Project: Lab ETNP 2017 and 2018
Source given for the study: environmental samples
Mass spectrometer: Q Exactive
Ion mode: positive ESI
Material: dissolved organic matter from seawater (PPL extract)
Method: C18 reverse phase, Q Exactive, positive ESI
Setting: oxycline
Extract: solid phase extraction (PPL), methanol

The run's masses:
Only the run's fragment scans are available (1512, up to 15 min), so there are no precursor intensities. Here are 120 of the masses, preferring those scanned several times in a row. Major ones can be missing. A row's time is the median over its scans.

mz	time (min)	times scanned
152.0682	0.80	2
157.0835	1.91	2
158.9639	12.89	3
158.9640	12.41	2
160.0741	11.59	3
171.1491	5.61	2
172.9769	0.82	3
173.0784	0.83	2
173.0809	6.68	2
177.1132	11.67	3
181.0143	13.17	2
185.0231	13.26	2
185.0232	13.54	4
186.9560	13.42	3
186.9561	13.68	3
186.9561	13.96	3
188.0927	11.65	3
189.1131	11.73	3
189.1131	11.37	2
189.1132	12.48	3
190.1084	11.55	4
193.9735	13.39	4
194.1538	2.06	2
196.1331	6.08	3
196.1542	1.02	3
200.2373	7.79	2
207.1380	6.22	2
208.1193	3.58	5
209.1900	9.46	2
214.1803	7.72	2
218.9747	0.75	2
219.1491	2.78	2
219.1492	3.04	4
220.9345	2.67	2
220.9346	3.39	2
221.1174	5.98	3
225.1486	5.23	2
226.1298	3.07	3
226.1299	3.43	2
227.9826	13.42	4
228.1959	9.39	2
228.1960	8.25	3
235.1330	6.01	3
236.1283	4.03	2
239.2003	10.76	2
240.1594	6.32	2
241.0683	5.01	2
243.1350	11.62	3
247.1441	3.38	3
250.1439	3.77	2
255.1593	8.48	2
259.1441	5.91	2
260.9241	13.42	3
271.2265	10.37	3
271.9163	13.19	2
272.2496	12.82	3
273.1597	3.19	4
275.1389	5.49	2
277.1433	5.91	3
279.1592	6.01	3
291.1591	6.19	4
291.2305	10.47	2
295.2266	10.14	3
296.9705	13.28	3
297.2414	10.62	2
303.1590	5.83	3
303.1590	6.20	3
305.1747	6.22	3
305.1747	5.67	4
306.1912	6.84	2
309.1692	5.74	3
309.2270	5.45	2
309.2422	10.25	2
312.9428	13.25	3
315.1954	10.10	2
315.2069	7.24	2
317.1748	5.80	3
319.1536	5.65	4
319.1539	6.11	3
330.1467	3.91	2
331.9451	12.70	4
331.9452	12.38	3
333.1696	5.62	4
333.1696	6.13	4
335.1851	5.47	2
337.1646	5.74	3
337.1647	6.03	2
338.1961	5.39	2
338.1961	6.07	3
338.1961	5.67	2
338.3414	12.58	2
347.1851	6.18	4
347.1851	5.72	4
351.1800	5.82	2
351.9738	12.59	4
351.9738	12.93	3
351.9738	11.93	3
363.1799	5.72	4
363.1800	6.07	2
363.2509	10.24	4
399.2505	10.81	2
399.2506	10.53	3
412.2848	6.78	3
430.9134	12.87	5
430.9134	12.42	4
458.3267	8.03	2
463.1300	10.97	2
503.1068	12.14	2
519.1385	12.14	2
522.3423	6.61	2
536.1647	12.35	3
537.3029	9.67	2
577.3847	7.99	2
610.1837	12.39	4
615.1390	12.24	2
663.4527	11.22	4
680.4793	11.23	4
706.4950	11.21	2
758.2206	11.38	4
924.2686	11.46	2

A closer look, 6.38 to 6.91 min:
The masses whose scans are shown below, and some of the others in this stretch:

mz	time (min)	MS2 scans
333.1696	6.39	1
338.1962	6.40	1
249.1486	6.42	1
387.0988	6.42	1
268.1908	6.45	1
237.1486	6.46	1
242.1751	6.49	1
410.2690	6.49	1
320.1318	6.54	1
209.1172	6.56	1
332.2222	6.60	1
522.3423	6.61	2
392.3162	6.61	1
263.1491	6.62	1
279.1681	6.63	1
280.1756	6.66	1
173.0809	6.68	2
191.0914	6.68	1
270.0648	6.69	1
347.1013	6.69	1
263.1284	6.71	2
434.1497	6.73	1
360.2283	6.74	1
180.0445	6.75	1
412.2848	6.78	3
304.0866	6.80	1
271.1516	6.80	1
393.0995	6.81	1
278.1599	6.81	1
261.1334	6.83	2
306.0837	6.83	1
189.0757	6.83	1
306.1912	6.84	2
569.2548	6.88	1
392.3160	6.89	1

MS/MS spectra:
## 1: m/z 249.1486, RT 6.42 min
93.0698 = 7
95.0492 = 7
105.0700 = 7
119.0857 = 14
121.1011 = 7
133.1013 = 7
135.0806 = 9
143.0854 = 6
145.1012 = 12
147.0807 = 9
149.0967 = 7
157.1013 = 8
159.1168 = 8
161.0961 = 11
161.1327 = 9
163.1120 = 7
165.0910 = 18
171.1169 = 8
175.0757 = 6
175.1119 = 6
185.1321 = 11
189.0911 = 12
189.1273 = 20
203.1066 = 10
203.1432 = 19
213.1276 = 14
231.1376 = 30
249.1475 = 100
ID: The ion is C15H21O3+.
Candidates for C15H20O3 [M+H]+, with the chance of each: Damsin, C=C1C(=O)OC2C1CCC(C)C1CCC(=O)C12C (9%) | parthenolide, C=C1C(=O)OC2C1CCC(C)=CCCC1(C)OC21 (8%) | other (83%)
Assigned peaks: 93.0698 = C7H9+ | 95.0492 = C6H7O+ | 105.0700 = C8H9+ | 119.0857 = C9H11+ | 121.1011 = C9H13+ | 133.1013 = C10H13+ | 135.0806 = C9H11O+ | 143.0854 = C11H11+ | 145.1012 = C11H13+ | 147.0807 = C10H11O+ | 149.0967 = C10H13O+ | 157.1013 = C12H13+ (C3H8O3 lost) | 159.1168 = C12H15+ (C3H6O3 lost) | 161.0961 = C11H13O+ (C4H8O2 lost) | 161.1327 = C12H17+ (C3H4O3 lost) | 163.1120 = C11H15O+ (C4H6O2 lost) | 165.0910 = C10H13O2+ (C5H8O lost) | 171.1169 = C13H15+ (C2H6O3 lost) | 175.0757 = C11H11O2+ (C4H10O lost) | 175.1119 = C12H15O+ (C3H6O2 lost) | 185.1321 = C14H17+ (CH2O2 + H2O lost) | 189.0911 = C12H13O2+ (C3H8O lost) | 189.1273 = C13H17O+ (C2H4O2 lost) | 203.1066 = C13H15O2+ (C2H6O lost) | 203.1432 = C14H19O+ (CH2O2 lost) | 213.1276 = C15H17O+ (2 H2O lost) | 231.1376 = C15H19O2+ (H2O lost) | 249.1475 = C15H21O3+ (precursor)

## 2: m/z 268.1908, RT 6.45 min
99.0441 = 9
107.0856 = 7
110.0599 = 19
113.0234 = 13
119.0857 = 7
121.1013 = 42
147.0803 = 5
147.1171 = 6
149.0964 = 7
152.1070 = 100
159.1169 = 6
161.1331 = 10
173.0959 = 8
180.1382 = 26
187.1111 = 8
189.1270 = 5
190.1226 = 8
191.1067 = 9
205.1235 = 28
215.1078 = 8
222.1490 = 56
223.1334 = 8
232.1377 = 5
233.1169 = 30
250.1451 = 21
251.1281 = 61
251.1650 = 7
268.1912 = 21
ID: The ion is C15H26NO3+.
Assigned peaks: 99.0441 = C5H7O2+ | 107.0856 = C8H11+ | 113.0234 = C5H5O3+ | 119.0857 = C9H11+ | 121.1013 = C9H13+ | 147.0803 = C10H11O+ | 147.1171 = C11H15+ | 149.0964 = C10H13O+ | 152.1070 = C9H14NO+ | 159.1169 = C12H15+ | 161.1331 = C12H17+ | 173.0959 = C12H13O+ | 180.1382 = C11H18NO+ (C4H8O2 lost) | 187.1111 = C13H15O+ | 189.1270 = C13H17O+ | 190.1226 = C12H16NO+ | 191.1067 = C12H15O2+ | 222.1490 = C13H20NO2+ (C2H6O lost) | 223.1334 = C13H19O3+ (C2H7N lost) | 251.1650 = C15H23O3+ (NH3 lost) | 268.1912 = C15H26NO3+ (precursor)

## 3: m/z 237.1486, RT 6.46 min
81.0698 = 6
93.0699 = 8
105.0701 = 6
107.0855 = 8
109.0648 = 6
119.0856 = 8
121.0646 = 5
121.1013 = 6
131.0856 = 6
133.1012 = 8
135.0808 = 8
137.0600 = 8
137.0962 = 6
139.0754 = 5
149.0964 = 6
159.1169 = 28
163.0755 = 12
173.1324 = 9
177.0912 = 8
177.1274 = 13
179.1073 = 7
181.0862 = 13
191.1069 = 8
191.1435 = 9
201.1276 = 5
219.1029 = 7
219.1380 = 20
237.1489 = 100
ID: Ion C14H21O3+, likely [M+H]+ of C14H20O3; structure open.
Assigned peaks: 81.0698 = C6H9+ | 93.0699 = C7H9+ | 105.0701 = C8H9+ | 107.0855 = C8H11+ | 109.0648 = C7H9O+ | 119.0856 = C9H11+ | 121.0646 = C8H9O+ | 121.1013 = C9H13+ | 131.0856 = C10H11+ | 133.1012 = C10H13+ | 135.0808 = C9H11O+ | 137.0600 = C8H9O2+ | 137.0962 = C9H13O+ | 139.0754 = C8H11O2+ (C6H10O lost) | 149.0964 = C10H13O+ (C4H8O2 lost) | 159.1169 = C12H15+ (C2H6O3 lost) | 163.0755 = C10H11O2+ (C4H10O lost) | 173.1324 = C13H17+ (CH2O2 + H2O lost) | 177.0912 = C11H13O2+ (C3H8O lost) | 177.1274 = C12H17O+ (C2H4O2 lost) | 179.1073 = C11H15O2+ (C3H6O lost) | 181.0862 = C10H13O3+ (C4H8 lost) | 191.1069 = C12H15O2+ (C2H6O lost) | 191.1435 = C13H19O+ (CH2O2 lost) | 201.1276 = C14H17O+ (2 H2O lost) | 219.1380 = C14H19O2+ (H2O lost) | 237.1489 = C14H21O3+ (precursor)

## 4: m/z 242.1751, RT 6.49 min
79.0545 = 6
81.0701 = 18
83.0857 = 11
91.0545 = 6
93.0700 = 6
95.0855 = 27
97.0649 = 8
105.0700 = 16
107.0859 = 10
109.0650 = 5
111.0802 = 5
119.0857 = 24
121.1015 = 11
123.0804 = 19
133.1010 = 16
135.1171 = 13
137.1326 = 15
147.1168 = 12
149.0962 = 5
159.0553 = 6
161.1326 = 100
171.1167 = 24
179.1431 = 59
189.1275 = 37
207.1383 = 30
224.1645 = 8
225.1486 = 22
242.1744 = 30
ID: The ion is C13H24NO3+.
Assigned peaks: 79.0545 = C6H7+ | 81.0701 = C6H9+ | 83.0857 = C6H11+ | 91.0545 = C7H7+ | 93.0700 = C7H9+ | 95.0855 = C7H11+ | 97.0649 = C6H9O+ | 105.0700 = C8H9+ | 107.0859 = C8H11+ | 109.0650 = C7H9O+ | 111.0802 = C7H11O+ | 119.0857 = C9H11+ | 121.1015 = C9H13+ | 123.0804 = C8H11O+ | 133.1010 = C10H13+ | 135.1171 = C10H15+ | 137.1326 = C10H17+ | 147.1168 = C11H15+ | 149.0962 = C10H13O+ | 161.1326 = C12H17+ | 171.1167 = C13H15+ | 179.1431 = C12H19O+ (CH5NO2 lost) | 189.1275 = C13H17O+ (2 H2O + NH3 lost) | 207.1383 = C13H19O2+ (H2O + NH3 lost) | 224.1645 = C13H22NO2+ (H2O lost) | 225.1486 = C13H21O3+ (NH3 lost) | 242.1744 = C13H24NO3+ (precursor)

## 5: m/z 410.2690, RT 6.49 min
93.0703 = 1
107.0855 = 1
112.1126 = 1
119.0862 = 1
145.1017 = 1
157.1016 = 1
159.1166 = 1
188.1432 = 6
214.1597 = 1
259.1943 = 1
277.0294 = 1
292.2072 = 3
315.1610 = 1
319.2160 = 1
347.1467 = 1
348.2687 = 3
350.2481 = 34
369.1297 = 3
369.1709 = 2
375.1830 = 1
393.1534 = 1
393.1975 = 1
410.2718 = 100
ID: Neutral losses: C2H4O2 to 350.2481. Formula candidates: C26H36NO3+, score 0.83. Top candidate: [M+H]+ of C26H35NO3. Assuming C26H36NO3+: fragment formulas: 350.2481 C24H32NO+, 348.2687 C25H34N+, 292.2072 C21H26N+, 188.1432 C13H18N+. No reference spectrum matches.

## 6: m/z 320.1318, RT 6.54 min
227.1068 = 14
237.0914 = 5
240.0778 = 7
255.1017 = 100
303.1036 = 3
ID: Formula C17H21NO3S ([M+H]+), rings plus double bonds: 8. No structure assigned.
Assigned peaks: 227.1068 = C15H15O2+ (C2H7NOS lost) | 237.0914 = C16H13O2+ | 255.1017 = C16H15O3+

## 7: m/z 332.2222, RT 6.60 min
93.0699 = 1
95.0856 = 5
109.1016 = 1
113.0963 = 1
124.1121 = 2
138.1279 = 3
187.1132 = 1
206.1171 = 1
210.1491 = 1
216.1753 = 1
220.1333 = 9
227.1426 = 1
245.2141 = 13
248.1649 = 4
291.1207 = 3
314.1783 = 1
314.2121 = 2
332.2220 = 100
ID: The ion is C20H30NO3+.
Assigned peaks: 93.0699 = C7H9+ | 95.0856 = C7H11+ | 109.1016 = C8H13+ | 113.0963 = C7H13O+ | 124.1121 = C8H14N+ | 138.1279 = C9H16N+ | 206.1171 = C12H16NO2+ | 210.1491 = C12H20NO2+ | 216.1753 = C15H22N+ | 220.1333 = C13H18NO2+ | 227.1426 = C16H19O+ | 245.2141 = C17H27N+• | 248.1649 = C15H22NO2+ (C5H8O lost) | 314.2121 = C20H28NO2+ (H2O lost) | 332.2220 = C20H30NO3+ (precursor)

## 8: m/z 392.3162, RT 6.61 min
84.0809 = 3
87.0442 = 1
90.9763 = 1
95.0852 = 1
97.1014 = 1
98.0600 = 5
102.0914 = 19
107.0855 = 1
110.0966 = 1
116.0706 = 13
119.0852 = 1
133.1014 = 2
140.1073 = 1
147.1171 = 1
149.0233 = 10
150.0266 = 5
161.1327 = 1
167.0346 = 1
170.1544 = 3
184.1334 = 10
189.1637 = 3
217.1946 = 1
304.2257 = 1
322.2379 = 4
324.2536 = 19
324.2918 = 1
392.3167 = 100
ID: The ion is C24H42NO3+.
Assigned peaks: 84.0809 = C5H10N+ | 87.0442 = C4H7O2+ | 95.0852 = C7H11+ | 98.0600 = C5H8NO+ | 102.0914 = C5H12NO+ | 116.0706 = C5H10NO2+ | 133.1014 = C10H13+ | 140.1073 = C8H14NO+ | 147.1171 = C11H15+ | 149.0233 = C8H5O3+ | 161.1327 = C12H17+ | 170.1544 = C10H20NO+ | 184.1334 = C10H18NO2+ | 189.1637 = C14H21+ | 304.2257 = C19H30NO2+ (C5H12O lost) | 322.2379 = C19H32NO3+ (C5H10 lost) | 324.2536 = C19H34NO3+ (C5H8 lost) | 392.3167 = C24H42NO3+ (precursor)

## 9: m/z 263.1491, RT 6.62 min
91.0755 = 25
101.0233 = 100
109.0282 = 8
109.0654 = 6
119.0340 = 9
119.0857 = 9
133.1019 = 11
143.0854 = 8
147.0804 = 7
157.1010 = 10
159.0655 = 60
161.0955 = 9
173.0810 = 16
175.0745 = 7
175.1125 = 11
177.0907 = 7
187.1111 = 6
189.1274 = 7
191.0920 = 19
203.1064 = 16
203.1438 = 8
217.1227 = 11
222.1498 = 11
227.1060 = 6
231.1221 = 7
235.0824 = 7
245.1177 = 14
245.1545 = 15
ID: Ion C12H23O6+, likely [M+H]+ of C12H22O6; structure open.
Assigned peaks: 91.0755 = C4H11O2+ | 101.0233 = C4H5O3+ | 109.0282 = C6H5O2+ | 109.0654 = C7H9O+ | 119.0340 = C4H7O4+ | 119.0857 = C9H11+ | 133.1019 = C10H13+ | 143.0854 = C11H11+ | 147.0804 = C10H11O+ | 159.0655 = C7H11O4+ | 161.0955 = C11H13O+ | 173.0810 = C8H13O4+ (C4H10O2 lost) | 175.0745 = C11H11O2+ | 177.0907 = C11H13O2+ | 191.0920 = C8H15O5+ (C4H8O lost) | 231.1221 = C11H19O5+ (CH4O lost)

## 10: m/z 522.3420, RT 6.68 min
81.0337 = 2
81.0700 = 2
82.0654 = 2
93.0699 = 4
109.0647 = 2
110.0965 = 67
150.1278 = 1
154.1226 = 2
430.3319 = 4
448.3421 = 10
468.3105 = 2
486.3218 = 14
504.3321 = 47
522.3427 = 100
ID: The ion is C29H48NO7+.
Assigned peaks: 93.0699 = C7H9+ | 110.0965 = C7H12N+ | 430.3319 = C27H44NO3+ (C2H4O4 lost) | 448.3421 = C27H46NO4+ (C2H2O3 lost) | 486.3218 = C29H44NO5+ (2 H2O lost) | 504.3321 = C29H46NO6+ (H2O lost) | 522.3427 = C29H48NO7+ (precursor)

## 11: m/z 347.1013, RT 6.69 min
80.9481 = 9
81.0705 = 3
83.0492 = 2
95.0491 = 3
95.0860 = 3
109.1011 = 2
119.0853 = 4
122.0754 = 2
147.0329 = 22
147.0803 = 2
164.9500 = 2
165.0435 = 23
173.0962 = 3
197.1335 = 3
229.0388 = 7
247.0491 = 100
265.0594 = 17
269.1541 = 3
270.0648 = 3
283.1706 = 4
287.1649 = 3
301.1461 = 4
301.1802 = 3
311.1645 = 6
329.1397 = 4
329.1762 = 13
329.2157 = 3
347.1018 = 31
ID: Reads as calcium adduct ion (CaC13H23O8+).

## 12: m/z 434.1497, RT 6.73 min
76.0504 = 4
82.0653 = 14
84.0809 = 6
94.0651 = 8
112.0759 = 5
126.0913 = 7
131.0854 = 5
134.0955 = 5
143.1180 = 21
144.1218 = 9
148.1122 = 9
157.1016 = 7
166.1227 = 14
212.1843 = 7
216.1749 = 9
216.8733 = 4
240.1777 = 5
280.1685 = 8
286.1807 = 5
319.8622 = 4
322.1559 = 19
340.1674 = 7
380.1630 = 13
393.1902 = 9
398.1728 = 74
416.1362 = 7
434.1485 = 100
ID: Neutral losses: HCl to 398.1728. By mass alone: 166.1227 C10H16NO+, 157.1016 C12H13+, 148.1122 C10H14N+, 143.1180 C7H15N2O+, 131.0854 C10H11+, 112.0759 C6H10NO+, 94.0651 C6H8N+, 84.0809 C5H10N+, 82.0653 C5H8N+. No confident formula. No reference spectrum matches.

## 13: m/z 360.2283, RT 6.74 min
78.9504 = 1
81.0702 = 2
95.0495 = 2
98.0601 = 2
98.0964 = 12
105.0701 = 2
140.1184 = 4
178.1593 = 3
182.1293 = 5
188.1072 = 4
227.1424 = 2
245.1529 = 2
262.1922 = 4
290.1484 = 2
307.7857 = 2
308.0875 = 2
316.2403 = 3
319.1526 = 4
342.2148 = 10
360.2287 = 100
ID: By mass alone: 105.0701 C8H9+, 98.0964 C6H12N+, 98.0601 C5H8NO+, 95.0495 C6H7O+, 81.0702 C6H9+. No confident formula. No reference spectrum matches.

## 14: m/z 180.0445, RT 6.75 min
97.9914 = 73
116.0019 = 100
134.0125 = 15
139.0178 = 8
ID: Reads as calcium adduct ion (CaC6H10N3O+).

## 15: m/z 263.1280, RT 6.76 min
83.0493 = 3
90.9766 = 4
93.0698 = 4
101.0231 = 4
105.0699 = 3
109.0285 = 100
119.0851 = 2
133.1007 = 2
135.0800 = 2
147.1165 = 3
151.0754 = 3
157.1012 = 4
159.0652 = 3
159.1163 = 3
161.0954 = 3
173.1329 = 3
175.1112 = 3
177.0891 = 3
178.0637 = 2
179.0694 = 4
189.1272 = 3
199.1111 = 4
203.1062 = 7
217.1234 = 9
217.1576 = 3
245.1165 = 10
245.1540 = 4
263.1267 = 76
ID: The ion is C15H19O4+.
Assigned peaks: 101.0231 = C4H5O3+ | 109.0285 = C6H5O2+ | 157.1012 = C12H13+ | 179.0694 = C10H11O3+ (C5H8O lost) | 199.1111 = C14H15O+ (CH2O2 + H2O lost) | 203.1062 = C13H15O2+ (C2H4O2 lost) | 217.1234 = C14H17O2+ (CH2O2 lost) | 245.1165 = C15H17O3+ (H2O lost) | 263.1267 = C15H19O4+ (precursor)

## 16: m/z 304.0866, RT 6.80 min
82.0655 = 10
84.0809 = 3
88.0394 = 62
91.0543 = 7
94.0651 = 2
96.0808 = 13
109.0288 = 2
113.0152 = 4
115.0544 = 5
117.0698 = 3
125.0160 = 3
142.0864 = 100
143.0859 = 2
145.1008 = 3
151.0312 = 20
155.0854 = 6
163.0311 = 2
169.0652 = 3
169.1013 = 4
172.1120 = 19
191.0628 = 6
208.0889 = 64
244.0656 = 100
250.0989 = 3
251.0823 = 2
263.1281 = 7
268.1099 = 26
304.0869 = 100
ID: Ion C14H20Cl2NO2+, likely [M+H]+ of C14H19Cl2NO2; structure open.
Assigned peaks: 82.0655 = C5H8N+ | 88.0394 = C3H6NO2+ | 91.0543 = C7H7+ | 96.0808 = C6H10N+ | 113.0152 = C6H6Cl+ | 115.0544 = C9H7+ | 142.0864 = C7H12NO2+ | 151.0312 = C9H8Cl+ | 155.0854 = C12H11+ | 169.1013 = C13H13+ | 172.1120 = C12H14N+ | 191.0628 = C12H12Cl+ | 208.0889 = C12H15ClN+ (C2H5ClO2 lost) | 244.0656 = C12H16Cl2N+ (C2H4O2 lost) | 268.1099 = C14H19ClNO2+ (HCl lost) | 304.0869 = C14H20Cl2NO2+ (precursor)

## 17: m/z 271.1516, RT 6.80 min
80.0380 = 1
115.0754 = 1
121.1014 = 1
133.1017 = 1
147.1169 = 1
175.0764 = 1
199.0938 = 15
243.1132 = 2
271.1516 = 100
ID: Ion formula probably C12H24NaO5+.
Assigned peaks: 115.0754 = C6H11O2+ | 121.1014 = C9H13+ | 133.1017 = C10H13+ | 147.1169 = C11H15+ | 199.0938 = C8H16NaO4+ (C4H8O lost) | 271.1516 = C12H24NaO5+ (precursor)

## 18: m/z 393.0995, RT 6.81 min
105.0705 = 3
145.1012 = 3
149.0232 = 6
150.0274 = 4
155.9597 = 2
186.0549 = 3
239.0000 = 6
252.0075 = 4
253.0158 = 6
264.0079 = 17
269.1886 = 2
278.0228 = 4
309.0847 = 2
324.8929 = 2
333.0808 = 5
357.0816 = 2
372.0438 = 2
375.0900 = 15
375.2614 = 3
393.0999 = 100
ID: Neutral losses: H2O to 375.0900. By mass alone: 145.1012 C11H13+, 105.0705 C8H9+. No confident formula. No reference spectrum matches.

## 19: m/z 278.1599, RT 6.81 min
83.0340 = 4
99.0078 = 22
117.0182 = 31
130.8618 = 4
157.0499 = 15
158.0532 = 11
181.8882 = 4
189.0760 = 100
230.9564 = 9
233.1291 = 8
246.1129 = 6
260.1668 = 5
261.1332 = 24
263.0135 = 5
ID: Ion C12H24NO6+, likely [M+NH4]+ of C12H20O6; structure open.
Assigned peaks: 99.0078 = C4H3O3+ | 117.0182 = C4H5O4+ | 189.0760 = C8H13O5+ (C4H11NO lost) | 261.1332 = C12H21O6+ (NH3 lost)

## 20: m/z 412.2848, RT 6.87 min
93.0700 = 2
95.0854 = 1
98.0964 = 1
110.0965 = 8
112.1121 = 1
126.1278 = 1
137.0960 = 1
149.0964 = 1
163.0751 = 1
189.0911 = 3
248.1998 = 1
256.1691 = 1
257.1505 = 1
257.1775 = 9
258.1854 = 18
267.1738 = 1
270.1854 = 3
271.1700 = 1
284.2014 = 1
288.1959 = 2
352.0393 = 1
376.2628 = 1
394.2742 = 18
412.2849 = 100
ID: The ion is C26H38NO3+.
Assigned peaks: 93.0700 = C7H9+ | 110.0965 = C7H12N+ | 126.1278 = C8H16N+ | 137.0960 = C9H13O+ | 163.0751 = C10H11O2+ | 189.0911 = C12H13O2+ | 248.1998 = C16H26NO+ | 256.1691 = C17H22NO+ | 257.1775 = C17H23NO+• | 258.1854 = C17H24NO+ | 270.1854 = C18H24NO+ | 288.1959 = C18H26NO2+ | 376.2628 = C26H34NO+ (2 H2O lost) | 394.2742 = C26H36NO2+ (H2O lost) | 412.2849 = C26H38NO3+ (precursor)

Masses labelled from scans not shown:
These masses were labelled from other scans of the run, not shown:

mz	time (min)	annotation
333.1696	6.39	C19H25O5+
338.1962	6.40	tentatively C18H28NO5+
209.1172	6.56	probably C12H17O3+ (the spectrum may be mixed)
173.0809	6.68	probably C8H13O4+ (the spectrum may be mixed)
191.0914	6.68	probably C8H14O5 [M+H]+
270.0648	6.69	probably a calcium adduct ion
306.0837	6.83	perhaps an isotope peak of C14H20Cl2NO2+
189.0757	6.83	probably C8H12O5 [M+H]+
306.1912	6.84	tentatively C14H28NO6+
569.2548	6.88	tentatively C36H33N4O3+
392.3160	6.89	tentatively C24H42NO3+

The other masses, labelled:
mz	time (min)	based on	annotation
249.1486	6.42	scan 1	C15H21O3+
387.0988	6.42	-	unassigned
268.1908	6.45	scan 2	C15H26NO3+
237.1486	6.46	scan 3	probably C14H20O3 [M+H]+
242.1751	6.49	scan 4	C13H24NO3+
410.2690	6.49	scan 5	unassigned
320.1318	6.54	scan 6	probably C17H21NO3S [M+H]+
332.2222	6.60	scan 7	C20H30NO3+
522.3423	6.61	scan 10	C29H48NO7+
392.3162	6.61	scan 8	C24H42NO3+
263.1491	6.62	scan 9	probably C12H22O6 [M+H]+
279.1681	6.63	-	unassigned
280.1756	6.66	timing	probably [M+NH4]+ of the molecule that gives 263.1491 (C12H22O6)
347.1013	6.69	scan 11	probably a calcium adduct ion
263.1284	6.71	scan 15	C15H19O4+
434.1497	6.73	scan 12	unassigned
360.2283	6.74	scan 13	unassigned
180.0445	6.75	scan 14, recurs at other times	probably a calcium adduct ion (perhaps background, or a peak's tail)
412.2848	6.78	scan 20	C26H38NO3+
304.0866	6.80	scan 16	probably C14H19Cl2NO2 [M+H]+
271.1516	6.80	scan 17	tentatively C12H24NaO5+
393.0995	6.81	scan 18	unassigned
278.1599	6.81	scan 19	probably C12H20O6 [M+NH4]+
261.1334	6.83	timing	probably [M+H]+ of the molecule that gives 278.1599 (C12H20O6)

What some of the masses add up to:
- At 6.62 min, 2 masses probably come from one molecule, C12H22O6: 263.1491 [M+H]+ and 280.1756 [M+NH4]+.
- At 6.81 min, 2 masses probably come from one molecule, C12H20O6: 278.1599 [M+NH4]+ and 261.1334 [M+H]+.